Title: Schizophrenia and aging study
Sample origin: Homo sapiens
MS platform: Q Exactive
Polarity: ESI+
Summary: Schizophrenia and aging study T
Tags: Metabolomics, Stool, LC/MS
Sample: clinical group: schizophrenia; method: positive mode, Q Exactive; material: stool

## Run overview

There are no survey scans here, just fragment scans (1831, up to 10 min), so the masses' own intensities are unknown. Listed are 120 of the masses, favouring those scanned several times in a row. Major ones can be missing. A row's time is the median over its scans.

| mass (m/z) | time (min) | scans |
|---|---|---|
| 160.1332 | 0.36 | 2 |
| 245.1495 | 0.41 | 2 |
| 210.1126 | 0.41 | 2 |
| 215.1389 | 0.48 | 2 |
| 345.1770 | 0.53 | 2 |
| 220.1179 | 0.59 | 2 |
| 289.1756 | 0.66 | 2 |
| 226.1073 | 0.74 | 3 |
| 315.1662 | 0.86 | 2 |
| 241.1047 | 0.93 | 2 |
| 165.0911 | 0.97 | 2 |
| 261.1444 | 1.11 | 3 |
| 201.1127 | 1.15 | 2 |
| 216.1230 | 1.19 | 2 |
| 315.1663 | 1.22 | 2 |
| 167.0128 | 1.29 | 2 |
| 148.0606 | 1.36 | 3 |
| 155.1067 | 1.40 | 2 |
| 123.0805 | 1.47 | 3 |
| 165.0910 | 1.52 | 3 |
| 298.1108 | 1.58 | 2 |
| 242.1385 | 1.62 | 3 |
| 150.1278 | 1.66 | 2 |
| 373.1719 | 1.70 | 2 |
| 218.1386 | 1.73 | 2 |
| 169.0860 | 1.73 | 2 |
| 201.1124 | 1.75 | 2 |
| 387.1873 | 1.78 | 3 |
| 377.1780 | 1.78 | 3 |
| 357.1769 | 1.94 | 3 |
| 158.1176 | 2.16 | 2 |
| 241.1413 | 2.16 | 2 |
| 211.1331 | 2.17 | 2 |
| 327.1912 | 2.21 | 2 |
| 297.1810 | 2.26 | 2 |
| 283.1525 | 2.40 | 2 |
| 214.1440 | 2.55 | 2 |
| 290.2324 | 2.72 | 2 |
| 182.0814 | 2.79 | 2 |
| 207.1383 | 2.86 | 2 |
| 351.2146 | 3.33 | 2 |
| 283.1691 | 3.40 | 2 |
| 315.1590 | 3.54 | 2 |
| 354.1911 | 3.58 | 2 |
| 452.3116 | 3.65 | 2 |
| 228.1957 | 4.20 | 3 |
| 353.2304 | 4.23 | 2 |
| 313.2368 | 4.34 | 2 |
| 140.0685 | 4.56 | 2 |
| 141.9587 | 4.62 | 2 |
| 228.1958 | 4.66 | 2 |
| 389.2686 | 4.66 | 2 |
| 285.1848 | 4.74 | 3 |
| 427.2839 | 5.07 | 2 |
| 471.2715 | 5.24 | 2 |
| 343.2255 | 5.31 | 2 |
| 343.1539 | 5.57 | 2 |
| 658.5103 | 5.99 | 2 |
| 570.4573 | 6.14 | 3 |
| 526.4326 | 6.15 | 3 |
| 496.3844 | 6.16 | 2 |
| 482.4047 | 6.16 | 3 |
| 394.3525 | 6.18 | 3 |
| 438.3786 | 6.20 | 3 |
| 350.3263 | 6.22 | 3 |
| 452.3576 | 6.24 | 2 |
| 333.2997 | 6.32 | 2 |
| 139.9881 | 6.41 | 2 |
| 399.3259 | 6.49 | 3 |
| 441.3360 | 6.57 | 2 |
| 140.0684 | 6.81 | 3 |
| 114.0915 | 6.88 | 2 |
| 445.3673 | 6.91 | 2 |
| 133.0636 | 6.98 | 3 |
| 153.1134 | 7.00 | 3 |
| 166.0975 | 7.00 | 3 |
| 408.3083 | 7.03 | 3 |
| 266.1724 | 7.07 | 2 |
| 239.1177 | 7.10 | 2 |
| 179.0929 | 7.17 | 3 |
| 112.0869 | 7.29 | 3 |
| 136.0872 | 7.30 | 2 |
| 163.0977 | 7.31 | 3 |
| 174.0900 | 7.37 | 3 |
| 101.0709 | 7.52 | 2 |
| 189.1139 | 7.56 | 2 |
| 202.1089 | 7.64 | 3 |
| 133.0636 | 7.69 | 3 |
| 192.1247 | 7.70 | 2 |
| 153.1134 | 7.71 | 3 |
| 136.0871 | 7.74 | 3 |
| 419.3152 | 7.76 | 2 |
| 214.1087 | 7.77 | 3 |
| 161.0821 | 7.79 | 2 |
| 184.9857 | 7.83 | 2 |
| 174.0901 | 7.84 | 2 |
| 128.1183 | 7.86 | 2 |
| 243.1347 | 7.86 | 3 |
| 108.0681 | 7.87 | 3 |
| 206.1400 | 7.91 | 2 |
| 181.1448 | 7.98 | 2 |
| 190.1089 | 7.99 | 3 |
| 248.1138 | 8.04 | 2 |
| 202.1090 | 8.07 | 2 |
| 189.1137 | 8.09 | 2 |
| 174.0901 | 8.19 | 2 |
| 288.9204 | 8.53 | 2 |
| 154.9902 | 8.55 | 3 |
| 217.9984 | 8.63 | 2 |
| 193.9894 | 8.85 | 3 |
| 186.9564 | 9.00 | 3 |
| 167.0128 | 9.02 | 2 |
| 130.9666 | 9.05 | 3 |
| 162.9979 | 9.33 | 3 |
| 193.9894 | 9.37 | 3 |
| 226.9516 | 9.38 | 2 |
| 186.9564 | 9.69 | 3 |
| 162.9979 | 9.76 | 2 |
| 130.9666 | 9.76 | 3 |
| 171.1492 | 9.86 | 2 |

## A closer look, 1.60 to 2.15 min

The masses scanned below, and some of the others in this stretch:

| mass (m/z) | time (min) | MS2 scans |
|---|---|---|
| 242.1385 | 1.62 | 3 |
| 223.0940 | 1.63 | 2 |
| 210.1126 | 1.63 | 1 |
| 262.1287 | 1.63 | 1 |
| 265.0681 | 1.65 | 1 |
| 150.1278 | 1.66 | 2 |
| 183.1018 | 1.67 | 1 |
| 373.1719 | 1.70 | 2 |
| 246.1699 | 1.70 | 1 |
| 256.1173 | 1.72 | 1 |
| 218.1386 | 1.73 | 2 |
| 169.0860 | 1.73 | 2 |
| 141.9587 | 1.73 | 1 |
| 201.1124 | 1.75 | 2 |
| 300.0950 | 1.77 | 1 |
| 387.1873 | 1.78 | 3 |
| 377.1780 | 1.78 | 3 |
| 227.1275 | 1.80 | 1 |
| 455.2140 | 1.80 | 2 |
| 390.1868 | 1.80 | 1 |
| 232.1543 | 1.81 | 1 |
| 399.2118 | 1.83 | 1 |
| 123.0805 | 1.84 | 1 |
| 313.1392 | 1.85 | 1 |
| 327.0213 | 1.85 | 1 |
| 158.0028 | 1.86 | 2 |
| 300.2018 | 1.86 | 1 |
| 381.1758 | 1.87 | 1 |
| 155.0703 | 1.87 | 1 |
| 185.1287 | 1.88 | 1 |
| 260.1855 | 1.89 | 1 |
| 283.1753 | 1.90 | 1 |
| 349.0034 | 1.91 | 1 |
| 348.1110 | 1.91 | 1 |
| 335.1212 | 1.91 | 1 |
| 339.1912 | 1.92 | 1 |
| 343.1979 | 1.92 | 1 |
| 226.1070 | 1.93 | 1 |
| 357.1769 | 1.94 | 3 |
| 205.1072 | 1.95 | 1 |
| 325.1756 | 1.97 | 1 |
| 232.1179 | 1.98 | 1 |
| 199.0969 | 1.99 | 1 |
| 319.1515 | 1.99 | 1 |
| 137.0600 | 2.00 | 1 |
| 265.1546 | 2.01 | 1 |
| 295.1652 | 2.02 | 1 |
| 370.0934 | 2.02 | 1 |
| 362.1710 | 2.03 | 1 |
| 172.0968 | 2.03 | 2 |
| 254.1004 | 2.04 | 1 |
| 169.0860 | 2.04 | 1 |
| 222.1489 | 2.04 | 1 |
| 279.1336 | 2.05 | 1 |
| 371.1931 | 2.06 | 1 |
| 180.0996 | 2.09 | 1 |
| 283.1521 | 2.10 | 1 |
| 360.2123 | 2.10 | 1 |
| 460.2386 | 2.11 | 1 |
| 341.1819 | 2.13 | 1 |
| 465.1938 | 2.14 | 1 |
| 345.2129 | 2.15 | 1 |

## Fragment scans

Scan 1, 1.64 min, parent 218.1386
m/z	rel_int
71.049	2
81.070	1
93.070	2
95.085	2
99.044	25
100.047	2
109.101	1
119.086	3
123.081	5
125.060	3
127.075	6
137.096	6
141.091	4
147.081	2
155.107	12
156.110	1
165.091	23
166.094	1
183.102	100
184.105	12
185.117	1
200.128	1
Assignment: Likely formula C10H16O4 ([M+NH4]+, ion C10H20NO4+).
Possible structures for C10H16O4 [M+NH4]+ (probability): 0.18 6,9-dioxo-decanoic acid, CC(=O)CCC(=O)CCCCC(=O)O; 0.82 something else
Annotated peaks: m/z 99.044 C5H7O2+; m/z 123.081 C8H11O+; m/z 127.075 C7H11O2+ (loss of C3H9NO2); m/z 137.096 C9H13O+; m/z 141.091 C8H13O2+ (loss of C2H7NO2); m/z 155.107 C9H15O2+ (loss of CH5NO2); m/z 165.091 C10H13O2+ (loss of 2 H2O + NH3); m/z 183.102 C10H15O3+ (loss of H2O + NH3)

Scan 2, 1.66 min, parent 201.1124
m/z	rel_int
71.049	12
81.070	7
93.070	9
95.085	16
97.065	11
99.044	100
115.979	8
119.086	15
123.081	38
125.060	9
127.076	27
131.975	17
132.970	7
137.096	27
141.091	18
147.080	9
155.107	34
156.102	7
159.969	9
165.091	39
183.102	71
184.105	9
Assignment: Elutes with scan 1, and together they fit one molecule, C10H16O4, as [M+NH4]+ there and [M+H]+ here. The ion is then C10H17O4+.
Possible structures for C10H16O4 [M+H]+ (probability): 0.31 6,9-dioxo-decanoic acid, CC(=O)CCC(=O)CCCCC(=O)O; 0.69 something else
Annotated peaks: m/z 71.049 C4H7O+; m/z 81.070 C6H9+; m/z 93.070 C7H9+; m/z 95.085 C7H11+; m/z 97.065 C6H9O+; m/z 99.044 C5H7O2+; m/z 119.086 C9H11+; m/z 123.081 C8H11O+ (loss of C2H6O3); m/z 125.060 C7H9O2+ (loss of C3H8O2); m/z 127.076 C7H11O2+ (loss of C3H6O2); m/z 137.096 C9H13O+ (loss of CH2O2 + H2O); m/z 141.091 C8H13O2+ (loss of C2H4O2); m/z 147.080 C10H11O+ (loss of 3 H2O); m/z 155.107 C9H15O2+ (loss of CH2O2); m/z 165.091 C10H13O2+ (loss of 2 H2O); m/z 183.102 C10H15O3+ (loss of H2O)

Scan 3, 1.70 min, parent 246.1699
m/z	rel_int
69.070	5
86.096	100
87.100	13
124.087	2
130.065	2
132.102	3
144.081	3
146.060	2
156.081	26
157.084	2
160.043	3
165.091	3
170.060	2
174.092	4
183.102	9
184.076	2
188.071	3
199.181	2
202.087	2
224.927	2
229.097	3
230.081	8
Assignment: Ion formula C12H24NO4+; adduct and structure open.
Annotated peaks: m/z 69.070 C5H9+; m/z 86.096 C5H12N+; m/z 183.102 C10H15O3+

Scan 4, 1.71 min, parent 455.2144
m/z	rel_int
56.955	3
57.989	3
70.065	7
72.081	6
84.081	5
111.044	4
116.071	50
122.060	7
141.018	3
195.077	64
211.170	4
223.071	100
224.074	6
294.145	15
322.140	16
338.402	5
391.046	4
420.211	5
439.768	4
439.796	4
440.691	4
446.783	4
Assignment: Fragments with one fitting formula: 122.060 C7H8NO+, 116.071 C5H10NO2+, 72.081 C4H10N+, 70.065 C4H8N+.

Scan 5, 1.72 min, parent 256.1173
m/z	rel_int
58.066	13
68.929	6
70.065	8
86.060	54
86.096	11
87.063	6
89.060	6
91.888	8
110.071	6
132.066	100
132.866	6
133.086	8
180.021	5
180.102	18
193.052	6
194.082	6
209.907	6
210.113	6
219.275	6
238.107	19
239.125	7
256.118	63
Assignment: Losses from the precursor: H2O to 238.107. Formula candidates: C12H18NO5+ 0.87. If right, neutral C12H17NO5, [M+H]+. If C12H18NO5+: assigned ions: 238.107 C12H16NO4+, 210.113 C11H16NO3+, 194.082 C10H12NO3+, 180.102 C10H14NO2+, 133.086 C6H13O3+, 132.066 C5H10NO3+, 89.060 C4H9O2+, 86.096 C5H12N+, 86.060 C4H8NO+, 70.065 C4H8N+, 58.066 C3H8N+.

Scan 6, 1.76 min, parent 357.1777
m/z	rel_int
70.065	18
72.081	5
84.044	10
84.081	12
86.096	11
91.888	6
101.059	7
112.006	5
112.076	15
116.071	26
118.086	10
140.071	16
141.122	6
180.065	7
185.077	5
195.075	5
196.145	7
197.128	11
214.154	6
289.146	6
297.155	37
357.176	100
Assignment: Fragments with one fitting formula: 140.071 C7H10NO2+, 118.086 C5H12NO2+, 116.071 C5H10NO2+, 112.076 C6H10NO+, 101.059 C5H9O2+, 86.096 C5H12N+, 84.081 C5H10N+, 84.044 C4H6NO+, 72.081 C4H10N+, 70.065 C4H8N+.

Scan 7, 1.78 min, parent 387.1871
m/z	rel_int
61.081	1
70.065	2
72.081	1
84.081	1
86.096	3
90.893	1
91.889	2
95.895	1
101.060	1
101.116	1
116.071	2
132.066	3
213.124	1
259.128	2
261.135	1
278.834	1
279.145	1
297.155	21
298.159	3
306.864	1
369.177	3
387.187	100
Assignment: Tentative composition C16H27N4O7+.
Annotated peaks: m/z 70.065 C4H8N+; m/z 72.081 C4H10N+; m/z 84.081 C5H10N+; m/z 86.096 C5H12N+; m/z 101.060 C5H9O2+; m/z 116.071 C5H10NO2+; m/z 132.066 C5H10NO3+; m/z 213.124 C10H17N2O3+; m/z 259.128 C11H19N2O5+; m/z 261.135 C13H17N4O2+; m/z 279.145 C13H19N4O3+; m/z 297.155 C13H21N4O4+ (loss of C3H6O3); m/z 369.177 C16H25N4O6+ (loss of H2O); m/z 387.187 C16H27N4O7+ (precursor)

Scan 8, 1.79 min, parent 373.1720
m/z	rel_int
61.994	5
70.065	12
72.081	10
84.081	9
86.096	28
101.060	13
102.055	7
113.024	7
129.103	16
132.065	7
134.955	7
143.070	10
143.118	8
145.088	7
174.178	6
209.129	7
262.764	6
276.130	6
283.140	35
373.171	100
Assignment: Tentative composition C15H25N4O7+. This spectrum alone may not be enough to confirm it.
Possible structures for C15H24N4O7 [M+H]+ (probability): 0.11 PyroGlu-Asp-Lys, NCCCCC(NC(=O)C(CC(=O)O)NC(=O)C1CCC(=O)N1)C(=O)O; 0.89 something else
Annotated peaks: m/z 70.065 C4H8N+; m/z 72.081 C4H10N+; m/z 84.081 C5H10N+; m/z 86.096 C5H12N+; m/z 101.060 C5H9O2+; m/z 102.055 C4H8NO2+; m/z 113.024 C5H5O3+; m/z 129.103 C6H13N2O+; m/z 132.065 C5H10NO3+; m/z 143.070 C7H11O3+; m/z 143.118 C7H15N2O+; m/z 145.088 C10H11N+•; m/z 209.129 C11H17N2O2+; m/z 283.140 C12H19N4O4+ (loss of C3H6O3); m/z 373.171 C15H25N4O7+ (precursor)

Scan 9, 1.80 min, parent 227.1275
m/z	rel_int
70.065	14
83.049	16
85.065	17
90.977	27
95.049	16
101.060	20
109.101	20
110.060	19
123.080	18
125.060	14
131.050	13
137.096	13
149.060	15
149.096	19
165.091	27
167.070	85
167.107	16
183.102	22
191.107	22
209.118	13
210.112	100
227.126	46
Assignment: Losses from the precursor: H2O to 209.118, 2 H2O to 191.107, C2H4O2 to 167.107. Fragments with one fitting formula: 167.107 C10H15O2+, 165.091 C10H13O2+, 149.096 C10H13O+, 137.096 C9H13O+, 125.060 C7H9O2+, 123.080 C8H11O+, 109.101 C8H13+, 101.060 C5H9O2+, 95.049 C6H7O+, 85.065 C5H9O+, 83.049 C5H7O+, 70.065 C4H8N+.

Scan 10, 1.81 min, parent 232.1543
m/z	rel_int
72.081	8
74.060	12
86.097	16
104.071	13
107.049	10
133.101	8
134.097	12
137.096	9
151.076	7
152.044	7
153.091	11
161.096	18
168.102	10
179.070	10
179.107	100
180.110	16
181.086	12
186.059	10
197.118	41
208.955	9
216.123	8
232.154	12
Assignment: Likely formula C11H18O4 ([M+NH4]+, ion C11H22NO4+).
Annotated peaks: m/z 107.049 C7H7O+; m/z 133.101 C10H13+; m/z 137.096 C9H13O+; m/z 151.076 C9H11O2+; m/z 153.091 C9H13O2+; m/z 161.096 C11H13O+; m/z 168.102 C9H14NO2+; m/z 179.107 C11H15O2+ (loss of 2 H2O + NH3); m/z 197.118 C11H17O3+ (loss of H2O + NH3); m/z 216.123 C10H18NO4+ (loss of CH4); m/z 232.154 C11H22NO4+ (precursor)

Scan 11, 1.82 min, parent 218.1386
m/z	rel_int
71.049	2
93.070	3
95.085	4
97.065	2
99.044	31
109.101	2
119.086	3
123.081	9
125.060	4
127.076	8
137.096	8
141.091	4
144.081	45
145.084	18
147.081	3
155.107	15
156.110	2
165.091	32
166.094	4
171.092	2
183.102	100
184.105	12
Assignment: Likely formula C10H16O4 ([M+NH4]+, ion C10H20NO4+).
Possible structures for C10H16O4 [M+NH4]+ (probability): 0.44 6,9-dioxo-decanoic acid, CC(=O)CCC(=O)CCCCC(=O)O; 0.56 something else
Annotated peaks: m/z 99.044 C5H7O2+; m/z 123.081 C8H11O+; m/z 127.076 C7H11O2+ (loss of C3H9NO2); m/z 137.096 C9H13O+; m/z 141.091 C8H13O2+ (loss of C2H7NO2); m/z 155.107 C9H15O2+ (loss of CH5NO2); m/z 165.091 C10H13O2+ (loss of 2 H2O + NH3); m/z 183.102 C10H15O3+ (loss of H2O + NH3)

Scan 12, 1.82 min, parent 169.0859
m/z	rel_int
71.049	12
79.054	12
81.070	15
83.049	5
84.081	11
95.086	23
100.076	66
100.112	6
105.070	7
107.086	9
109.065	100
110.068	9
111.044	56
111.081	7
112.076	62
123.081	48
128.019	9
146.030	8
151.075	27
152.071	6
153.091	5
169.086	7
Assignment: Losses from the precursor: H2O to 151.075, CH2O2 to 123.081, C2H4O2 to 109.065, C2H2O3 to 95.086. Fragments with one fitting formula: 151.075 C9H11O2+, 123.081 C8H11O+, 112.076 C6H10NO+, 111.081 C7H11O+, 111.044 C6H7O2+, 109.065 C7H9O+, 107.086 C8H11+, 105.070 C8H9+, 100.076 C5H10NO+, 95.086 C7H11+, 81.070 C6H9+, 79.054 C6H7+, 71.049 C4H7O+.

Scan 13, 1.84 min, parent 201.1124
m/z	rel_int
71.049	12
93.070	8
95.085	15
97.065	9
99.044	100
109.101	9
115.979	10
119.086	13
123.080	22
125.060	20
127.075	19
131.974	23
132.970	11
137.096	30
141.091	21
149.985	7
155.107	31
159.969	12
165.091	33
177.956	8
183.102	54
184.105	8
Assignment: Appears at about the same time as scan 1, and the two masses fit one molecule, C10H16O4, as [M+NH4]+ there and [M+H]+ here. The ion is then C10H17O4+.
Possible structures for C10H16O4 [M+H]+ (probability): 0.31 6,9-dioxo-decanoic acid, CC(=O)CCC(=O)CCCCC(=O)O; 0.69 something else
Annotated peaks: m/z 71.049 C4H7O+; m/z 93.070 C7H9+; m/z 95.085 C7H11+; m/z 97.065 C6H9O+; m/z 99.044 C5H7O2+; m/z 109.101 C8H13+ (loss of C2H4O4); m/z 119.086 C9H11+; m/z 123.080 C8H11O+ (loss of C2H6O3); m/z 125.060 C7H9O2+ (loss of C3H8O2); m/z 127.075 C7H11O2+ (loss of C3H6O2); m/z 137.096 C9H13O+ (loss of CH2O2 + H2O); m/z 141.091 C8H13O2+ (loss of C2H4O2); m/z 155.107 C9H15O2+ (loss of CH2O2); m/z 165.091 C10H13O2+ (loss of 2 H2O); m/z 183.102 C10H15O3+ (loss of H2O)

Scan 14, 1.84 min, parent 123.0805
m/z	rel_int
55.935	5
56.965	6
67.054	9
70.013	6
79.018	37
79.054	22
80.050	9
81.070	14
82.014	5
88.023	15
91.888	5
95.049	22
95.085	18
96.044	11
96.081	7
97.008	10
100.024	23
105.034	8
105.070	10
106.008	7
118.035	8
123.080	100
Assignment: Likely formula C8H10O ([M+H]+, ion C8H11O+).

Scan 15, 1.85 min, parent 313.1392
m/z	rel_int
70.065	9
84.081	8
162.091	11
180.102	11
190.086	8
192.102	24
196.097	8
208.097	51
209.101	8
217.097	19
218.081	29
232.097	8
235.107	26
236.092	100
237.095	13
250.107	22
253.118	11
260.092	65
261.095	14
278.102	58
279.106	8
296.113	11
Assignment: Likely formula C14H20N2O6 ([M+H]+, ion C14H21N2O6+).
Annotated peaks: m/z 70.065 C4H8N+; m/z 84.081 C5H10N+; m/z 162.091 C10H12NO+; m/z 180.102 C10H14NO2+; m/z 190.086 C11H12NO2+; m/z 192.102 C11H14NO2+; m/z 196.097 C10H14NO3+; m/z 208.097 C11H14NO3+; m/z 217.097 C12H13N2O2+; m/z 218.081 C12H12NO3+; m/z 232.097 C13H14NO3+; m/z 235.107 C12H15N2O3+ (loss of C2H6O3); m/z 236.092 C12H14NO4+ (loss of C2H7NO2); m/z 250.107 C13H16NO4+ (loss of CH5NO2); m/z 253.118 C12H17N2O4+ (loss of C2H4O2); m/z 260.092 C14H14NO4+ (loss of 2 H2O + NH3); m/z 278.102 C14H16NO5+ (loss of H2O + NH3); m/z 296.113 C14H18NO6+ (loss of NH3)

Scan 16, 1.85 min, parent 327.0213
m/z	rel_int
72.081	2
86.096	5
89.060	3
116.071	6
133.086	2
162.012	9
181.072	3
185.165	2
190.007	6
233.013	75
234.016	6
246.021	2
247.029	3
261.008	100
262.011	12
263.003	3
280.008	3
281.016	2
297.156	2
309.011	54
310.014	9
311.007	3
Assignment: [M+H]+ of C11H10N4O4S2; best candidate, uncertain: Hirudonucleodisulfide b, CSc1c(C(O)CO)sc2nc3[nH]c(=O)[nH]c(=O)c3nc12.
Possible structures for C11H10N4O4S2 [M+H]+ (probability): 0.68 Hirudonucleodisulfide b, CSc1c(C(O)CO)sc2nc3[nH]c(=O)[nH]c(=O)c3nc12; 0.32 something else
Annotated peaks: m/z 162.012 C7H4N3S+; m/z 233.013 C9H5N4O2S+ (loss of C2H6O2S); m/z 309.011 C11H9N4O3S2+ (loss of H2O)

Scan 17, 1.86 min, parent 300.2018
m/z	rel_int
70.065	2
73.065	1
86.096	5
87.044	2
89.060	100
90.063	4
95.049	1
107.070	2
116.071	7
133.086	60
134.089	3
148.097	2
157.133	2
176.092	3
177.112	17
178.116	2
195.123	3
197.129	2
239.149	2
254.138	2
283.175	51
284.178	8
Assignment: C12H26O7, seen as [M+NH4]+; assigned to Hexaethylene glycol, OCCOCCOCCOCCOCCOCCO.
Possible structures for C12H26O7 [M+NH4]+ (probability): 0.93 Hexaethylene glycol, OCCOCCOCCOCCOCCOCCO; 0.07 something else
Annotated peaks: m/z 89.060 C4H9O2+ from *CCOCCO; m/z 133.086 C6H13O3+ from *CCOCCOCCO; m/z 283.175 C12H27O7+ (loss of NH3)

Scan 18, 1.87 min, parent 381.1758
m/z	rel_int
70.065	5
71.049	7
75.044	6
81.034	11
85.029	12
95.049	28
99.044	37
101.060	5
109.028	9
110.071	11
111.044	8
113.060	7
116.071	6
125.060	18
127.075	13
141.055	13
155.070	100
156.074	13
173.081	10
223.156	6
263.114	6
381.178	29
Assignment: Ion formula C16H29O10+; adduct and structure open.
Annotated peaks: m/z 71.049 C4H7O+; m/z 75.044 C3H7O2+; m/z 81.034 C5H5O+; m/z 85.029 C4H5O2+; m/z 95.049 C6H7O+; m/z 99.044 C5H7O2+; m/z 101.060 C5H9O2+; m/z 109.028 C6H5O2+; m/z 111.044 C6H7O2+; m/z 113.060 C6H9O2+; m/z 125.060 C7H9O2+; m/z 127.075 C7H11O2+; m/z 141.055 C7H9O3+; m/z 155.070 C8H11O3+; m/z 173.081 C8H13O4+; m/z 263.114 C11H19O7+; m/z 381.178 C16H29O10+ (precursor)

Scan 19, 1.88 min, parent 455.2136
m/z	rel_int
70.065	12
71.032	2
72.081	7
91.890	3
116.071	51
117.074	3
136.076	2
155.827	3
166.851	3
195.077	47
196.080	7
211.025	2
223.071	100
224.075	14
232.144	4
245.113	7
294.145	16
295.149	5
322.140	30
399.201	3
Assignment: Tentative composition C20H31N4O8+. This ion alone may not settle the call.
Annotated peaks: m/z 70.065 C4H8N+; m/z 72.081 C4H10N+; m/z 116.071 C5H10NO2+; m/z 195.077 C9H11N2O3+; m/z 223.071 C10H11N2O4+; m/z 232.144 C13H18N3O+; m/z 245.113 C10H17N2O5+; m/z 294.145 C14H20N3O4+; m/z 322.140 C15H20N3O5+

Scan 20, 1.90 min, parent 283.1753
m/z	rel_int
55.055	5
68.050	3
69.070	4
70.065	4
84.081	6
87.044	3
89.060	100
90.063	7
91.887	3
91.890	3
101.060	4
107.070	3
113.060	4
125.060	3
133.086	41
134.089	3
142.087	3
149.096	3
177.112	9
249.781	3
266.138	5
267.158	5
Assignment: Comes out with scan 17, and the two masses fit one molecule, C12H26O7, as [M+NH4]+ there and [M+H]+ here. [M+H]+ of C12H26O7, probably Hexaethylene glycol, OCCOCCOCCOCCOCCOCCO.
Possible structures for C12H26O7 [M+H]+ (probability): 0.89 Hexaethylene glycol, OCCOCCOCCOCCOCCOCCO; 0.11 something else
Annotated peaks: m/z 55.055 C4H7+; m/z 89.060 C4H9O2+ from *CCOCCO; m/z 133.086 C6H13O3+ from *CCOCCOCCO; m/z 177.112 C8H17O4+ from *CCOCCOCCOCCO

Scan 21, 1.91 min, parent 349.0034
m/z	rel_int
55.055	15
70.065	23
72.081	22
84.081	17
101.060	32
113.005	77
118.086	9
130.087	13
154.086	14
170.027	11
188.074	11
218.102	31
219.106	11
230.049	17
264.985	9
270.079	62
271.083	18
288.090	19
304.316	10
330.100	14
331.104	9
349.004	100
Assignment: Comes out with scan 16, and the two masses fit one molecule, C11H10N4O4S2, as [M+H]+ there and [M+Na]+ here. That would make the ion C11H10N4NaO4S2+.

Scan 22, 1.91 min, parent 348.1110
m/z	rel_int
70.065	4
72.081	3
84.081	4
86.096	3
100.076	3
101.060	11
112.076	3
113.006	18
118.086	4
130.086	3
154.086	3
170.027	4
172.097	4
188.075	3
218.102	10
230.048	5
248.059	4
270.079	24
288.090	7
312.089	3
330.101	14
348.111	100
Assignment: Level 4: C14H21NO7S | [M+H]+.
Annotated peaks: m/z 70.065 C4H8N+; m/z 72.081 C4H10N+; m/z 84.081 C5H10N+; m/z 86.096 C5H12N+; m/z 100.076 C5H10NO+; m/z 101.060 C5H9O2+; m/z 112.076 C6H10NO+; m/z 113.006 C5H5OS+; m/z 118.086 C5H12NO2+; m/z 130.086 C6H12NO2+; m/z 154.086 C8H12NO2+; m/z 170.027 C7H8NO2S+; m/z 172.097 C8H14NO3+; m/z 188.075 C8H14NO2S+; m/z 218.102 C9H16NO5+; m/z 230.048 C9H12NO4S+; m/z 248.059 C9H14NO5S+; m/z 270.079 C12H16NO4S+ (loss of C2H6O3); m/z 288.090 C12H18NO5S+ (loss of C2H4O2); m/z 312.089 C14H18NO5S+ (loss of 2 H2O); m/z 330.101 C14H20NO6S+ (loss of H2O); m/z 348.111 C14H22NO7S+ (precursor)

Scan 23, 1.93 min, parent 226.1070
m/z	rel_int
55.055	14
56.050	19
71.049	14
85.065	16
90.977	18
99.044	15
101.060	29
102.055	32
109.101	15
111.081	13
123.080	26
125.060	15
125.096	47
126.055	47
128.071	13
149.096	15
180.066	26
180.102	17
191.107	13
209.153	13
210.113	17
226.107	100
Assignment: Tentative composition C11H16NO4+.
Annotated peaks: m/z 55.055 C4H7+; m/z 56.050 C3H6N+; m/z 71.049 C4H7O+; m/z 85.065 C5H9O+; m/z 99.044 C5H7O2+; m/z 101.060 C5H9O2+; m/z 102.055 C4H8NO2+; m/z 109.101 C8H13+; m/z 111.081 C7H11O+; m/z 123.080 C8H11O+; m/z 125.060 C7H9O2+; m/z 125.096 C8H13O+; m/z 126.055 C6H8NO2+; m/z 128.071 C6H10NO2+ (loss of C5H6O2); m/z 149.096 C10H13O+ (loss of CH3NO3); m/z 180.066 C9H10NO3+ (loss of C2H6O); m/z 180.102 C10H14NO2+ (loss of CH2O2); m/z 226.107 C11H16NO4+ (precursor)

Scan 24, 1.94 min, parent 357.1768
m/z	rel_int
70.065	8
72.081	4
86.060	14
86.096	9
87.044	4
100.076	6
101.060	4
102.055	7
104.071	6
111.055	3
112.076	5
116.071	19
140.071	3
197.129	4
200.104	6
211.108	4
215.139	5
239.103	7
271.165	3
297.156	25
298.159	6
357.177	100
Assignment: Tentative composition C15H25N4O6+.
Annotated peaks: m/z 70.065 C4H8N+; m/z 72.081 C4H10N+; m/z 86.060 C4H8NO+; m/z 86.096 C5H12N+; m/z 87.044 C4H7O2+; m/z 100.076 C5H10NO+; m/z 101.060 C5H9O2+; m/z 102.055 C4H8NO2+; m/z 104.071 C4H10NO2+; m/z 111.055 C5H7N2O+; m/z 112.076 C6H10NO+; m/z 116.071 C5H10NO2+; m/z 140.071 C7H10NO2+; m/z 197.129 C10H17N2O2+; m/z 200.104 C8H14N3O3+; m/z 211.108 C10H15N2O3+; m/z 215.139 C10H19N2O3+; m/z 239.103 C11H15N2O4+; m/z 271.165 C13H23N2O4+ (loss of C2H2N2O2); m/z 297.156 C13H21N4O4+ (loss of C2H4O2); m/z 357.177 C15H25N4O6+ (precursor)

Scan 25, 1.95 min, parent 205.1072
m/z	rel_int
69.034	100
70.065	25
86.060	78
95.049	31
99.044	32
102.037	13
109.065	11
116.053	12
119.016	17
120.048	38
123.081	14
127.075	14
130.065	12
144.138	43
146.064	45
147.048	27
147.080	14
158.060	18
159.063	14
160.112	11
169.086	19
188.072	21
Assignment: Losses from the precursor: 2 H2O to 169.086. Fragments with one fitting formula: 130.065 C9H8N+, 127.075 C7H11O2+, 99.044 C5H7O2+, 86.060 C4H8NO+, 70.065 C4H8N+, 69.034 C4H5O+.

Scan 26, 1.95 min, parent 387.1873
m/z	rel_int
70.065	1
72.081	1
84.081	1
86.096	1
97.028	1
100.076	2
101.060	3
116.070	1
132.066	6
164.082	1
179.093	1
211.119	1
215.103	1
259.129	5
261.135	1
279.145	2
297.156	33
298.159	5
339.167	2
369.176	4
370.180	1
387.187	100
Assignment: Tentative composition C16H27N4O7+.
Annotated peaks: m/z 70.065 C4H8N+; m/z 97.028 C5H5O2+; m/z 100.076 C5H10NO+; m/z 101.060 C5H9O2+; m/z 132.066 C5H10NO3+; m/z 259.129 C11H19N2O5+; m/z 279.145 C13H19N4O3+; m/z 297.156 C13H21N4O4+ (loss of C3H6O3); m/z 339.167 C15H23N4O5+ (loss of CH4O2); m/z 369.176 C16H25N4O6+ (loss of H2O); m/z 387.187 C16H27N4O7+ (precursor)

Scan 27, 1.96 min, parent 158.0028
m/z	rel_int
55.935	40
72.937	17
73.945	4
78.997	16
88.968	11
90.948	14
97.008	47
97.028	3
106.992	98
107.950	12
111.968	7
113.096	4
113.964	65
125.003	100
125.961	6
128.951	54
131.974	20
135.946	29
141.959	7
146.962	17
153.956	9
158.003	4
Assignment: Probably not a sample metabolite as such: iron adduct ion, FeC5H10O2+. A better scan would help confirm this.

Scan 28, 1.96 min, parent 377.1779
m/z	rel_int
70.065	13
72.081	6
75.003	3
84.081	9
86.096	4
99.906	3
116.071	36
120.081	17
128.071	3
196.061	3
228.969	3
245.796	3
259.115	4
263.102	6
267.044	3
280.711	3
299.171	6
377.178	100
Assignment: Fragments with one fitting formula: 128.071 C6H10NO2+, 120.081 C8H10N+, 116.071 C5H10NO2+, 86.096 C5H12N+, 84.081 C5H10N+, 72.081 C4H10N+, 70.065 C4H8N+.

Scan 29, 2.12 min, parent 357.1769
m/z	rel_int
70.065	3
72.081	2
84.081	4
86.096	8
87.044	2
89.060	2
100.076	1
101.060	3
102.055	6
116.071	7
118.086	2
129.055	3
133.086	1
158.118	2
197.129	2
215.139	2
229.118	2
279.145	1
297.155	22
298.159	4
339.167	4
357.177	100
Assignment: Likely formula C15H24N4O6 ([M+H]+, ion C15H25N4O6+).
Annotated peaks: m/z 70.065 C4H8N+; m/z 72.081 C4H10N+; m/z 84.081 C5H10N+; m/z 86.096 C5H12N+; m/z 87.044 C4H7O2+; m/z 89.060 C4H9O2+; m/z 100.076 C5H10NO+; m/z 101.060 C5H9O2+; m/z 102.055 C4H8NO2+; m/z 116.071 C5H10NO2+; m/z 118.086 C5H12NO2+; m/z 129.055 C6H9O3+; m/z 133.086 C6H13O3+; m/z 158.118 C8H16NO2+; m/z 197.129 C10H17N2O2+; m/z 215.139 C10H19N2O3+; m/z 229.118 C10H17N2O4+; m/z 279.145 C13H19N4O3+ (loss of C2H6O3); m/z 297.155 C13H21N4O4+ (loss of C2H4O2); m/z 339.167 C15H23N4O5+ (loss of H2O); m/z 357.177 C15H25N4O6+ (precursor)

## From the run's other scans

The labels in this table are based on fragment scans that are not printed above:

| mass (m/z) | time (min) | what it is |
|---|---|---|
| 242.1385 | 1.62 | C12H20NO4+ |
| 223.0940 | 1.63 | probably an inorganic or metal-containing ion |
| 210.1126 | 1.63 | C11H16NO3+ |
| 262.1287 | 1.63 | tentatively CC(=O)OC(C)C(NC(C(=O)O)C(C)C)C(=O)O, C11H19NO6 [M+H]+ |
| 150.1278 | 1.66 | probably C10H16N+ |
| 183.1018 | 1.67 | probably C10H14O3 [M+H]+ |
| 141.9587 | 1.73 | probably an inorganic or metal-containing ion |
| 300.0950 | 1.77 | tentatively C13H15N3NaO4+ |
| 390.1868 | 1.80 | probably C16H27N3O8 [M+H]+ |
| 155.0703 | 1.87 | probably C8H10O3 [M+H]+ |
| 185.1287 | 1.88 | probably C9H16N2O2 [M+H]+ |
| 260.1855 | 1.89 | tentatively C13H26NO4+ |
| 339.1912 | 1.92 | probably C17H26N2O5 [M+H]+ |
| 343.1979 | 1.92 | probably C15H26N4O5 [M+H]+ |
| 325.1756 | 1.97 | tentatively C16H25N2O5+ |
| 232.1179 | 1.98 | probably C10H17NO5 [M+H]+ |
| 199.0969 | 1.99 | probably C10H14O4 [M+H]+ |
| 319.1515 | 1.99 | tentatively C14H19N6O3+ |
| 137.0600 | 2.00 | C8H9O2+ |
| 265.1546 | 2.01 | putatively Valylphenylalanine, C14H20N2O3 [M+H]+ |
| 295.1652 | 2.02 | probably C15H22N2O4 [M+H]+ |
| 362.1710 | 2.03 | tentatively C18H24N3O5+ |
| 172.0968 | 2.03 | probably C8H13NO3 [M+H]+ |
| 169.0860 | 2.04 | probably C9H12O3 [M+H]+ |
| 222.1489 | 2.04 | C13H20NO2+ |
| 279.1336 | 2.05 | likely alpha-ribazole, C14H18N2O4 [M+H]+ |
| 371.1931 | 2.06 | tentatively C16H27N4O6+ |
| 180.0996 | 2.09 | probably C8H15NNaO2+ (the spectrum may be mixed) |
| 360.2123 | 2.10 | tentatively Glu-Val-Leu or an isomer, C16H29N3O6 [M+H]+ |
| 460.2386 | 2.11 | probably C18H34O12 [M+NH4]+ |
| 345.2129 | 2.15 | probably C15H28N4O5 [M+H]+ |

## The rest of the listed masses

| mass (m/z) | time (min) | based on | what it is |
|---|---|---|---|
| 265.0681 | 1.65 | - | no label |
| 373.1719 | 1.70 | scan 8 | tentatively C15H25N4O7+ |
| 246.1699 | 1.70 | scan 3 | C12H24NO4+ |
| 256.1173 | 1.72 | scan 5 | no label |
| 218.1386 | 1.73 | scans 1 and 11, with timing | probably [M+NH4]+ of the molecule that gives 201.1124 (C10H16O4) |
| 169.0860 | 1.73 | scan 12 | no label |
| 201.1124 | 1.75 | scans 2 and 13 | probably C10H16O4 [M+H]+ |
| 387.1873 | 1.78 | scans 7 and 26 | tentatively C16H27N4O7+ |
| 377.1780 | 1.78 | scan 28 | no label |
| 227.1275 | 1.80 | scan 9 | no label |
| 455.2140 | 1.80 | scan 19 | tentatively C20H31N4O8+ |
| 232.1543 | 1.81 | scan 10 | probably C11H18O4 [M+NH4]+ |
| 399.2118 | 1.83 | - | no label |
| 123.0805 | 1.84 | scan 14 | probably C8H10O [M+H]+ |
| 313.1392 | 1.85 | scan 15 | probably C14H20N2O6 [M+H]+ |
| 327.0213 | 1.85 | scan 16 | tentatively Hirudonucleodisulfide b, C11H10N4O4S2 [M+H]+ |
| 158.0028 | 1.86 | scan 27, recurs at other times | probably an iron adduct ion (perhaps background, or a peak's tail) |
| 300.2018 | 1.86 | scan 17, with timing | probably [M+NH4]+ of the molecule that gives 283.1753 (likely Hexaethylene glycol), usually a lab contaminant |
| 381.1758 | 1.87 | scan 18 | C16H29O10+ |
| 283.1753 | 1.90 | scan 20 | likely Hexaethylene glycol, C12H26O7 [M+H]+, usually a lab contaminant |
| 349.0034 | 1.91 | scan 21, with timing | probably [M+Na]+ of the molecule that gives 327.0213 (tentatively Hirudonucleodisulfide b) |
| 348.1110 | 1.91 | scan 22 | probably C14H21NO7S [M+H]+ |
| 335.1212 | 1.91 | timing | probably [M+Na]+ of the molecule that gives 313.1392 (C14H20N2O6) |
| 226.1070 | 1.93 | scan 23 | tentatively C11H16NO4+ |
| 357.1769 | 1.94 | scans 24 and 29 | probably C15H24N4O6 [M+H]+ |
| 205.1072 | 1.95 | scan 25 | no label |
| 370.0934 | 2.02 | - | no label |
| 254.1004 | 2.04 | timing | probably [M+Na]+ of the molecule that gives 232.1179 (C10H17NO5) |
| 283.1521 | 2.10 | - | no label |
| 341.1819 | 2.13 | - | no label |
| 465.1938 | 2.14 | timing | probably [M+Na]+ of the molecule that gives 460.2386 (C18H34O12) |

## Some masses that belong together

- At 1.75 min, 2 masses probably come from one molecule, C10H16O4: 201.1124 [M+H]+ and 218.1386 [M+NH4]+.
- At 1.85 min, 2 masses probably come from one molecule, C14H20N2O6: 313.1392 [M+H]+ and 335.1212 [M+Na]+.
- At 1.85 min, 2 masses probably come from one molecule, tentatively Hirudonucleodisulfide b (C11H10N4O4S2): 327.0213 [M+H]+ and 349.0034 [M+Na]+.
- At 1.90 min, 2 masses probably come from one molecule, likely Hexaethylene glycol (C12H26O7), usually a lab contaminant: 283.1753 [M+H]+ and 300.2018 [M+NH4]+.
- At 1.98 min, 2 masses probably come from one molecule, C10H17NO5: 232.1179 [M+H]+ and 254.1004 [M+Na]+.
- At 2.11 min, 2 masses probably come from one molecule, C18H34O12: 460.2386 [M+NH4]+ and 465.1938 [M+Na]+.